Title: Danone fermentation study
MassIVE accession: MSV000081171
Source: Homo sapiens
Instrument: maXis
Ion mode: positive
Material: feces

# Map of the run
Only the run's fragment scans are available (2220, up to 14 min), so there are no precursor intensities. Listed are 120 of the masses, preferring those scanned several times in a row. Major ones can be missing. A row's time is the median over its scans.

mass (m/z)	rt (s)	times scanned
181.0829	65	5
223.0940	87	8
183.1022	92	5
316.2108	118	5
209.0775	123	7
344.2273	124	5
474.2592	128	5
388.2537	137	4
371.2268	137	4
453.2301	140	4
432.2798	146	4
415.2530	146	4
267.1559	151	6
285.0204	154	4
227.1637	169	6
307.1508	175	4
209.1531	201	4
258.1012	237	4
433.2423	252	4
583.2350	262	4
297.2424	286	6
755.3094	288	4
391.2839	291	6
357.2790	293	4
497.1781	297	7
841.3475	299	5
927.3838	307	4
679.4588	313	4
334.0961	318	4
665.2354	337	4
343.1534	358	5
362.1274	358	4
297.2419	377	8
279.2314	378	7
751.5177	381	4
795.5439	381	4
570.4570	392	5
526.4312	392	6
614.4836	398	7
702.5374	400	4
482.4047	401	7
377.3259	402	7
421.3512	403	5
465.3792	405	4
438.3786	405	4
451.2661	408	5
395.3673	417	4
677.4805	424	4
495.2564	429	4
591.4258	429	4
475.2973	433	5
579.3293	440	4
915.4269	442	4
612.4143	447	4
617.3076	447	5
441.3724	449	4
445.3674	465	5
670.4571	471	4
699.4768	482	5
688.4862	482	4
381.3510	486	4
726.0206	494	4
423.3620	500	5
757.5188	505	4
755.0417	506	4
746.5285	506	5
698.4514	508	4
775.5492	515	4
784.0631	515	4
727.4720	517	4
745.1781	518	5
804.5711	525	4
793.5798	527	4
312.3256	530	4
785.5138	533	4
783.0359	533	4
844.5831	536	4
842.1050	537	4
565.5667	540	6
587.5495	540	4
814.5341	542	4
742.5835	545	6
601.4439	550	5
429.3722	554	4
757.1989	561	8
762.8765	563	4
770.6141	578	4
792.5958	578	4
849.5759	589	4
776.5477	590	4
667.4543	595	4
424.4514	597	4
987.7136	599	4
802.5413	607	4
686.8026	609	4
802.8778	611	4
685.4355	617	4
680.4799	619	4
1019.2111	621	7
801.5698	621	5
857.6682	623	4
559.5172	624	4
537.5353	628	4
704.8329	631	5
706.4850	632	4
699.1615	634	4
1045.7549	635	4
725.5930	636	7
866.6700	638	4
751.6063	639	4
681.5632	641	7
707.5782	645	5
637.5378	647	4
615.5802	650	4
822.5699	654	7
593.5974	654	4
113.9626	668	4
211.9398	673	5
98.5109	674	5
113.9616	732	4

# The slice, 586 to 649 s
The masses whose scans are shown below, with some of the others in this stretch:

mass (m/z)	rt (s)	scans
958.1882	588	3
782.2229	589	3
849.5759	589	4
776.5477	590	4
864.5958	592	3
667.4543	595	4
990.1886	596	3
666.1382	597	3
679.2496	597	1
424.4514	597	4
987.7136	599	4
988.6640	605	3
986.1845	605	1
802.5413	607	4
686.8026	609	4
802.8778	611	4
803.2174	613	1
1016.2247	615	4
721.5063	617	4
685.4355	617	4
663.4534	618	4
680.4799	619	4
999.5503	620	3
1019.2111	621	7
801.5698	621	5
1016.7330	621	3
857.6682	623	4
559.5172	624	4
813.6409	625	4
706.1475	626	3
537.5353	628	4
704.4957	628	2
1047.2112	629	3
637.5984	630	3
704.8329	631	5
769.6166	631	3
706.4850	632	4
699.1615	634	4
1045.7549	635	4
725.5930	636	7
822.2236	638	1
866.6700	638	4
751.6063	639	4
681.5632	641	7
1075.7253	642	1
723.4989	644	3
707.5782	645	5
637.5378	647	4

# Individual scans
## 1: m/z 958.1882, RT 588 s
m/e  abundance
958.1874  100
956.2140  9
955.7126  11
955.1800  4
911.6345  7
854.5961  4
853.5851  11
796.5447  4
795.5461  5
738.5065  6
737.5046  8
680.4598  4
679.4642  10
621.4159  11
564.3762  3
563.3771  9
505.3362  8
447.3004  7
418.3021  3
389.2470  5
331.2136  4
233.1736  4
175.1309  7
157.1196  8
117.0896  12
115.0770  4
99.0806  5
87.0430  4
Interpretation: Small ions: 99.0806 C6H11O+, 87.0430 C4H7O2+.

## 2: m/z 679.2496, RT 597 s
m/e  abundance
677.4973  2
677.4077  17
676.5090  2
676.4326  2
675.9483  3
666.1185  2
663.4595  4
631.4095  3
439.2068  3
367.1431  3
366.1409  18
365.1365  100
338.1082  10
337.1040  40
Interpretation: Formula candidates: C35H39N2O12+ 0.09.

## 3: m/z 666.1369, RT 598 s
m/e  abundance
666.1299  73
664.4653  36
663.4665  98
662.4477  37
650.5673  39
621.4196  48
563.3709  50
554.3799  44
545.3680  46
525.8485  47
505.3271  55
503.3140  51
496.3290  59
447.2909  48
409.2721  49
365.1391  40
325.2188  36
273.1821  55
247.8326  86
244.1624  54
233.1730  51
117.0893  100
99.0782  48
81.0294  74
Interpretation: Reads as inorganic or metal-containing ion. A better scan would help confirm this. (p = 0.63)

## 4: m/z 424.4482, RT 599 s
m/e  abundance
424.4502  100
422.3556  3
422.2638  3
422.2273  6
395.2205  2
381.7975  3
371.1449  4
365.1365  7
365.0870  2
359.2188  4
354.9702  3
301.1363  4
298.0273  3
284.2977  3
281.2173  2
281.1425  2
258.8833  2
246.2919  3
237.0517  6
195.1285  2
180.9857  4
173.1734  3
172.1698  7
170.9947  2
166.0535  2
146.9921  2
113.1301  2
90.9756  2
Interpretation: Ion formula probably C28H58NO+. A better scan would help confirm this.

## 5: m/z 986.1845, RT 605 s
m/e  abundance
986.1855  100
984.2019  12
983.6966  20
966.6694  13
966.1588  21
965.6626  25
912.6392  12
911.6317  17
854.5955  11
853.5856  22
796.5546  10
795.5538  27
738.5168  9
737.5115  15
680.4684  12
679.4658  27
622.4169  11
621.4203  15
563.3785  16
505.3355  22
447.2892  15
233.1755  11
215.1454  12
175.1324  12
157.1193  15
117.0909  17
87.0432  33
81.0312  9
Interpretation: Small ions: 117.0909 C6H13O2+, 87.0432 C4H7O2+.

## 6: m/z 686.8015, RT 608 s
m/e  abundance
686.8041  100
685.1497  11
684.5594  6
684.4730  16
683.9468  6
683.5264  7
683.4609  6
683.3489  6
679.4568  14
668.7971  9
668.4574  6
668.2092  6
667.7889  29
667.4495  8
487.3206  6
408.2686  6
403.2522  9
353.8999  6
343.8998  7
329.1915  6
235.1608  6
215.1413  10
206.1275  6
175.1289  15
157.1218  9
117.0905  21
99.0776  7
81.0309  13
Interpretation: Small ions: 157.1218 C9H17O2+, 117.0905 C6H13O2+.

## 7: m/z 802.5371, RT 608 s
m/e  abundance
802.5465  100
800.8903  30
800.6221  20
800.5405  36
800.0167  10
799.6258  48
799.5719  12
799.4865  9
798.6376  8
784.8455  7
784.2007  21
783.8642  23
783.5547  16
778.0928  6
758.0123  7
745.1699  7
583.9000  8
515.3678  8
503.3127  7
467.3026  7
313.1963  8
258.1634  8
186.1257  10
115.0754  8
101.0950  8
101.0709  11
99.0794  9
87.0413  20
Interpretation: Small ions: 115.0754 C6H11O2+, 101.0709 C4H9N2O+.

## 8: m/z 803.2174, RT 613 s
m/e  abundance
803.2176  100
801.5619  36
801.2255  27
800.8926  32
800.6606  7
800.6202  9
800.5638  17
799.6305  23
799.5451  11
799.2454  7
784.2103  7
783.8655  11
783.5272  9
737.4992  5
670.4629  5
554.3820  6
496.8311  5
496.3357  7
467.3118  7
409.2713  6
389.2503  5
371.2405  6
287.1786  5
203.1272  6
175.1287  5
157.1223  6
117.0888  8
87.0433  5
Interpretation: Small ions: 157.1223 C9H17O2+, 87.0433 C4H7O2+.

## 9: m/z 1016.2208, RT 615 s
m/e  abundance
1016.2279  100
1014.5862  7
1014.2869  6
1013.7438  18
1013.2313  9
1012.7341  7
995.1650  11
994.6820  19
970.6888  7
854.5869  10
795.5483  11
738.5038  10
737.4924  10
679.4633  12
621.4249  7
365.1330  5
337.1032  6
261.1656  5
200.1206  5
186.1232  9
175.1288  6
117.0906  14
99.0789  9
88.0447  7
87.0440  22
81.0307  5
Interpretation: Small ions: 117.0906 C6H13O2+, 87.0440 C4H7O2+.

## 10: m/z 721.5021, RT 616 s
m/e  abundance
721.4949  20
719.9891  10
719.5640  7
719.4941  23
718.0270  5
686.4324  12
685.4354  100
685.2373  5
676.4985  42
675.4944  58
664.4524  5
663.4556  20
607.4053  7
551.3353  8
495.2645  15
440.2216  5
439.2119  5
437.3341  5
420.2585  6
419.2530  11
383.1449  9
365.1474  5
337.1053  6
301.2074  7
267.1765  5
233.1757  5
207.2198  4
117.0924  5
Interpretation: Precursor loses CH2O2 to 675.4944. Ion formula probably C44H70N2O4P+. Another ion of the same compound would help confirm this.

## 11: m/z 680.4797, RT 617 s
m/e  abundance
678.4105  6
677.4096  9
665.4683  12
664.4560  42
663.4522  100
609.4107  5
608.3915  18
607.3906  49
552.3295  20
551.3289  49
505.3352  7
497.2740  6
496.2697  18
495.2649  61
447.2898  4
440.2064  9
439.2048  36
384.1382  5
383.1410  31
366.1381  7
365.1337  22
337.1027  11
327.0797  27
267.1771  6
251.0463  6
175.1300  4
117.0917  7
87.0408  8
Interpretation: Precursor loses NH3 to 663.4522. Assigned ions: 663.4522 C42H64O4P+, 495.2649 C30H40O4P+. Likely Tris(2,4-di-tert-butylphenyl)phosphate, CC(C)(C)c1ccc(OP(=O)(Oc2ccc(C(C)(C)C)cc2C(C)(C)C)Oc2ccc(C(C)(C)C)cc2C(C)(C)C)c(C(C)(C)C)c1 (C42H63O4P, [M+NH4]+). (p = 0.78).
Possible structures for C42H63O4P [M+NH4]+ (probability): Tris(2,4-di-tert-butylphenyl)phosphate, CC(C)(C)c1ccc(OP(=O)(Oc2ccc(C(C)(C)C)cc2C(C)(C)C)Oc2ccc(C(C)(C)C)cc2C(C)(C)C)c(C(C)(C)C)c1: 78%; none of these: 22%

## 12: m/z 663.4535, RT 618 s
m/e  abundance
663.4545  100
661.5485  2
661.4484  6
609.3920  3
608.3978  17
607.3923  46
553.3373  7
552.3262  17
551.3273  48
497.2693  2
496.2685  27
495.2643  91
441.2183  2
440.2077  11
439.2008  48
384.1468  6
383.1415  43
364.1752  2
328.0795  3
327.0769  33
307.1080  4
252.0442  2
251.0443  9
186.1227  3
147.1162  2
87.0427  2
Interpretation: Comes out with scan 11, and the two masses fit one molecule, C42H63O4P, as [M+NH4]+ there and [M+H]+ here. Peaks explained: 551.3273 C34H48O4P+, 495.2643 C30H40O4P+, 439.2008 C26H32O4P+. Neutral formula C42H63O4P ([M+H]+); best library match Tris(2,4-di-tert-butylphenyl)phosphate, SMILES CC(C)(C)c1ccc(OP(=O)(Oc2ccc(C(C)(C)C)cc2C(C)(C)C)Oc2ccc(C(C)(C)C)cc2C(C)(C)C)c(C(C)(C)C)c1.

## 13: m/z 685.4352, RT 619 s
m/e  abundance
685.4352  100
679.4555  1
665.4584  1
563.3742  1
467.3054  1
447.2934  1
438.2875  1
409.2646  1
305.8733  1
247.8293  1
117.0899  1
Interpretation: Elutes with scan 11, and together they fit one molecule, C42H63O4P, as [M+NH4]+ there and [M+Na]+ here. So this ion is probably C42H63NaO4P+.

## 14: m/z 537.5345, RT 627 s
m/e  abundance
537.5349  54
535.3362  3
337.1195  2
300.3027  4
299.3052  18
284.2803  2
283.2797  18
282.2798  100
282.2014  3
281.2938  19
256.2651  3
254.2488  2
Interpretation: Ion formula C34H69N2O2+; adduct and structure open. A better scan would help confirm this.

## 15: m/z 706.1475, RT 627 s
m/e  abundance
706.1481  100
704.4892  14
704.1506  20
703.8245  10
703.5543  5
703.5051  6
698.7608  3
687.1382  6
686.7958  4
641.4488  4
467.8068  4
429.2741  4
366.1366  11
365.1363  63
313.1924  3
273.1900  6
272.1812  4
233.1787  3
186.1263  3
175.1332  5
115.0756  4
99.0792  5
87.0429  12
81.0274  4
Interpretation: Small ions: 115.0756 C6H11O2+, 87.0429 C4H7O2+.

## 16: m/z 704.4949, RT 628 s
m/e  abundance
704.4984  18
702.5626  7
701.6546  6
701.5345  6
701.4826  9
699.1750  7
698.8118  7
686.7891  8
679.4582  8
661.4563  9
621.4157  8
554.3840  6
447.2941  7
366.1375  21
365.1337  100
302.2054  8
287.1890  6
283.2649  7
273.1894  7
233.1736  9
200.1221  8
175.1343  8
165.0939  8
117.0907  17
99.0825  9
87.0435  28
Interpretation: Small ions: 117.0907 C6H13O2+, 87.0435 C4H7O2+.

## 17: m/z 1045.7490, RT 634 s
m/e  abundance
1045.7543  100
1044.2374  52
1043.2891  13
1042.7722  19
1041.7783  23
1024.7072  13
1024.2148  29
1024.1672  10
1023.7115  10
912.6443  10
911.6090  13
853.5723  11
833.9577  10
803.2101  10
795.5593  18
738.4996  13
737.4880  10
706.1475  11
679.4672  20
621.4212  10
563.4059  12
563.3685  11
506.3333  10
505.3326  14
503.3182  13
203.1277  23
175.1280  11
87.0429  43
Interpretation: Small ions: 87.0429 C4H7O2+.

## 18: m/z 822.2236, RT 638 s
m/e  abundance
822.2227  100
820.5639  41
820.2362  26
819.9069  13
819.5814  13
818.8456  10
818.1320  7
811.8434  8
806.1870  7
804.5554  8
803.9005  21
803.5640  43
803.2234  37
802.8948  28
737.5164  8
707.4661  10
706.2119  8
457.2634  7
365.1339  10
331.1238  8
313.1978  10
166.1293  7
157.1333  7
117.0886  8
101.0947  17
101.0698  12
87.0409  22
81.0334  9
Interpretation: Small ions: 157.1333 C8H17N2O+, 101.0698 C4H9N2O+, 81.0334 C5H5O+.

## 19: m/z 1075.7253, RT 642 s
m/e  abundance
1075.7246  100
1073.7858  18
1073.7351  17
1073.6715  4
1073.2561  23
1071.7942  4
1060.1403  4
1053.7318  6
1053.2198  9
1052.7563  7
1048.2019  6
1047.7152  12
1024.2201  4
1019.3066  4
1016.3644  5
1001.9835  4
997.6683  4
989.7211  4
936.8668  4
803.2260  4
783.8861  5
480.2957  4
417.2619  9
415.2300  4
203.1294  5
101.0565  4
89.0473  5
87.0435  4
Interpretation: Precursor loses C3H2O3 to 989.7211. Small ions: 87.0435 C4H7O2+.

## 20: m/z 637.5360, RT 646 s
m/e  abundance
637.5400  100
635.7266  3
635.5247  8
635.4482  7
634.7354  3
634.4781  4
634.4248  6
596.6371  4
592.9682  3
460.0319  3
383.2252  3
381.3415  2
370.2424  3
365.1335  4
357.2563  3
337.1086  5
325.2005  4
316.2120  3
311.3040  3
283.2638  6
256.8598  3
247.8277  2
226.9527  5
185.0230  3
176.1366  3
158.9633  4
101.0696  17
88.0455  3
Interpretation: Reads as inorganic or metal-containing ion. A better scan would help confirm this. (p = 0.78)

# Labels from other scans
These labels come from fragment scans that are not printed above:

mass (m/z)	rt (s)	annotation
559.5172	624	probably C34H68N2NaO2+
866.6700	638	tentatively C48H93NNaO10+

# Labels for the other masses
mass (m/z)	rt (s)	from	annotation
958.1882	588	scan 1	unknown
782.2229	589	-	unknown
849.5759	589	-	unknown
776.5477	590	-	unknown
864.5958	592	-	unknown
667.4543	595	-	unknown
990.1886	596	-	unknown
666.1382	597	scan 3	probably an inorganic or metal-containing ion
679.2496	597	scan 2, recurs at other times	unknown (perhaps background, or a peak's tail)
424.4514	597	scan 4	tentatively C28H58NO+
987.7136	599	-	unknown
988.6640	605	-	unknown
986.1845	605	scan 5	unknown
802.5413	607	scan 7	unknown
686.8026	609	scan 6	unknown
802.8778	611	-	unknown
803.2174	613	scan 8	unknown
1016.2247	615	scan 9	unknown
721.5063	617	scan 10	tentatively C44H70N2O4P+
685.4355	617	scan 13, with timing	probably [M+Na]+ of the molecule that gives 663.4534 (putatively Tris(2,4-di-tert-butylphenyl)phosphate), usually a lab contaminant
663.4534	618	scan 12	putatively Tris(2,4-di-tert-butylphenyl)phosphate, C42H63O4P [M+H]+, usually a lab contaminant
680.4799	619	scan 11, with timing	probably [M+NH4]+ of the molecule that gives 663.4534 (putatively Tris(2,4-di-tert-butylphenyl)phosphate), usually a lab contaminant
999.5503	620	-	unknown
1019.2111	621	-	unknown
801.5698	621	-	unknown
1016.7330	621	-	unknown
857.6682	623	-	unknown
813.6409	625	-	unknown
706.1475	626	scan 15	unknown
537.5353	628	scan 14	probably C34H69N2O2+
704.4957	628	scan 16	unknown
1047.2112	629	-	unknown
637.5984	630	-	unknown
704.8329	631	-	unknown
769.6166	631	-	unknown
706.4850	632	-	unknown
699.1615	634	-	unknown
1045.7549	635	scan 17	unknown
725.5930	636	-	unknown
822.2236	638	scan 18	unknown
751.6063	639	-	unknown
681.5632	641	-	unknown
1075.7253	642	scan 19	unknown
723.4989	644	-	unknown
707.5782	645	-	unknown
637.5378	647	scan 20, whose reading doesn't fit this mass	unknown

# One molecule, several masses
- At 618 s, 3 masses probably come from one molecule, putatively Tris(2,4-di-tert-butylphenyl)phosphate (C42H63O4P), usually a lab contaminant: 663.4534 [M+H]+, 685.4355 [M+Na]+ and 680.4799 [M+NH4]+.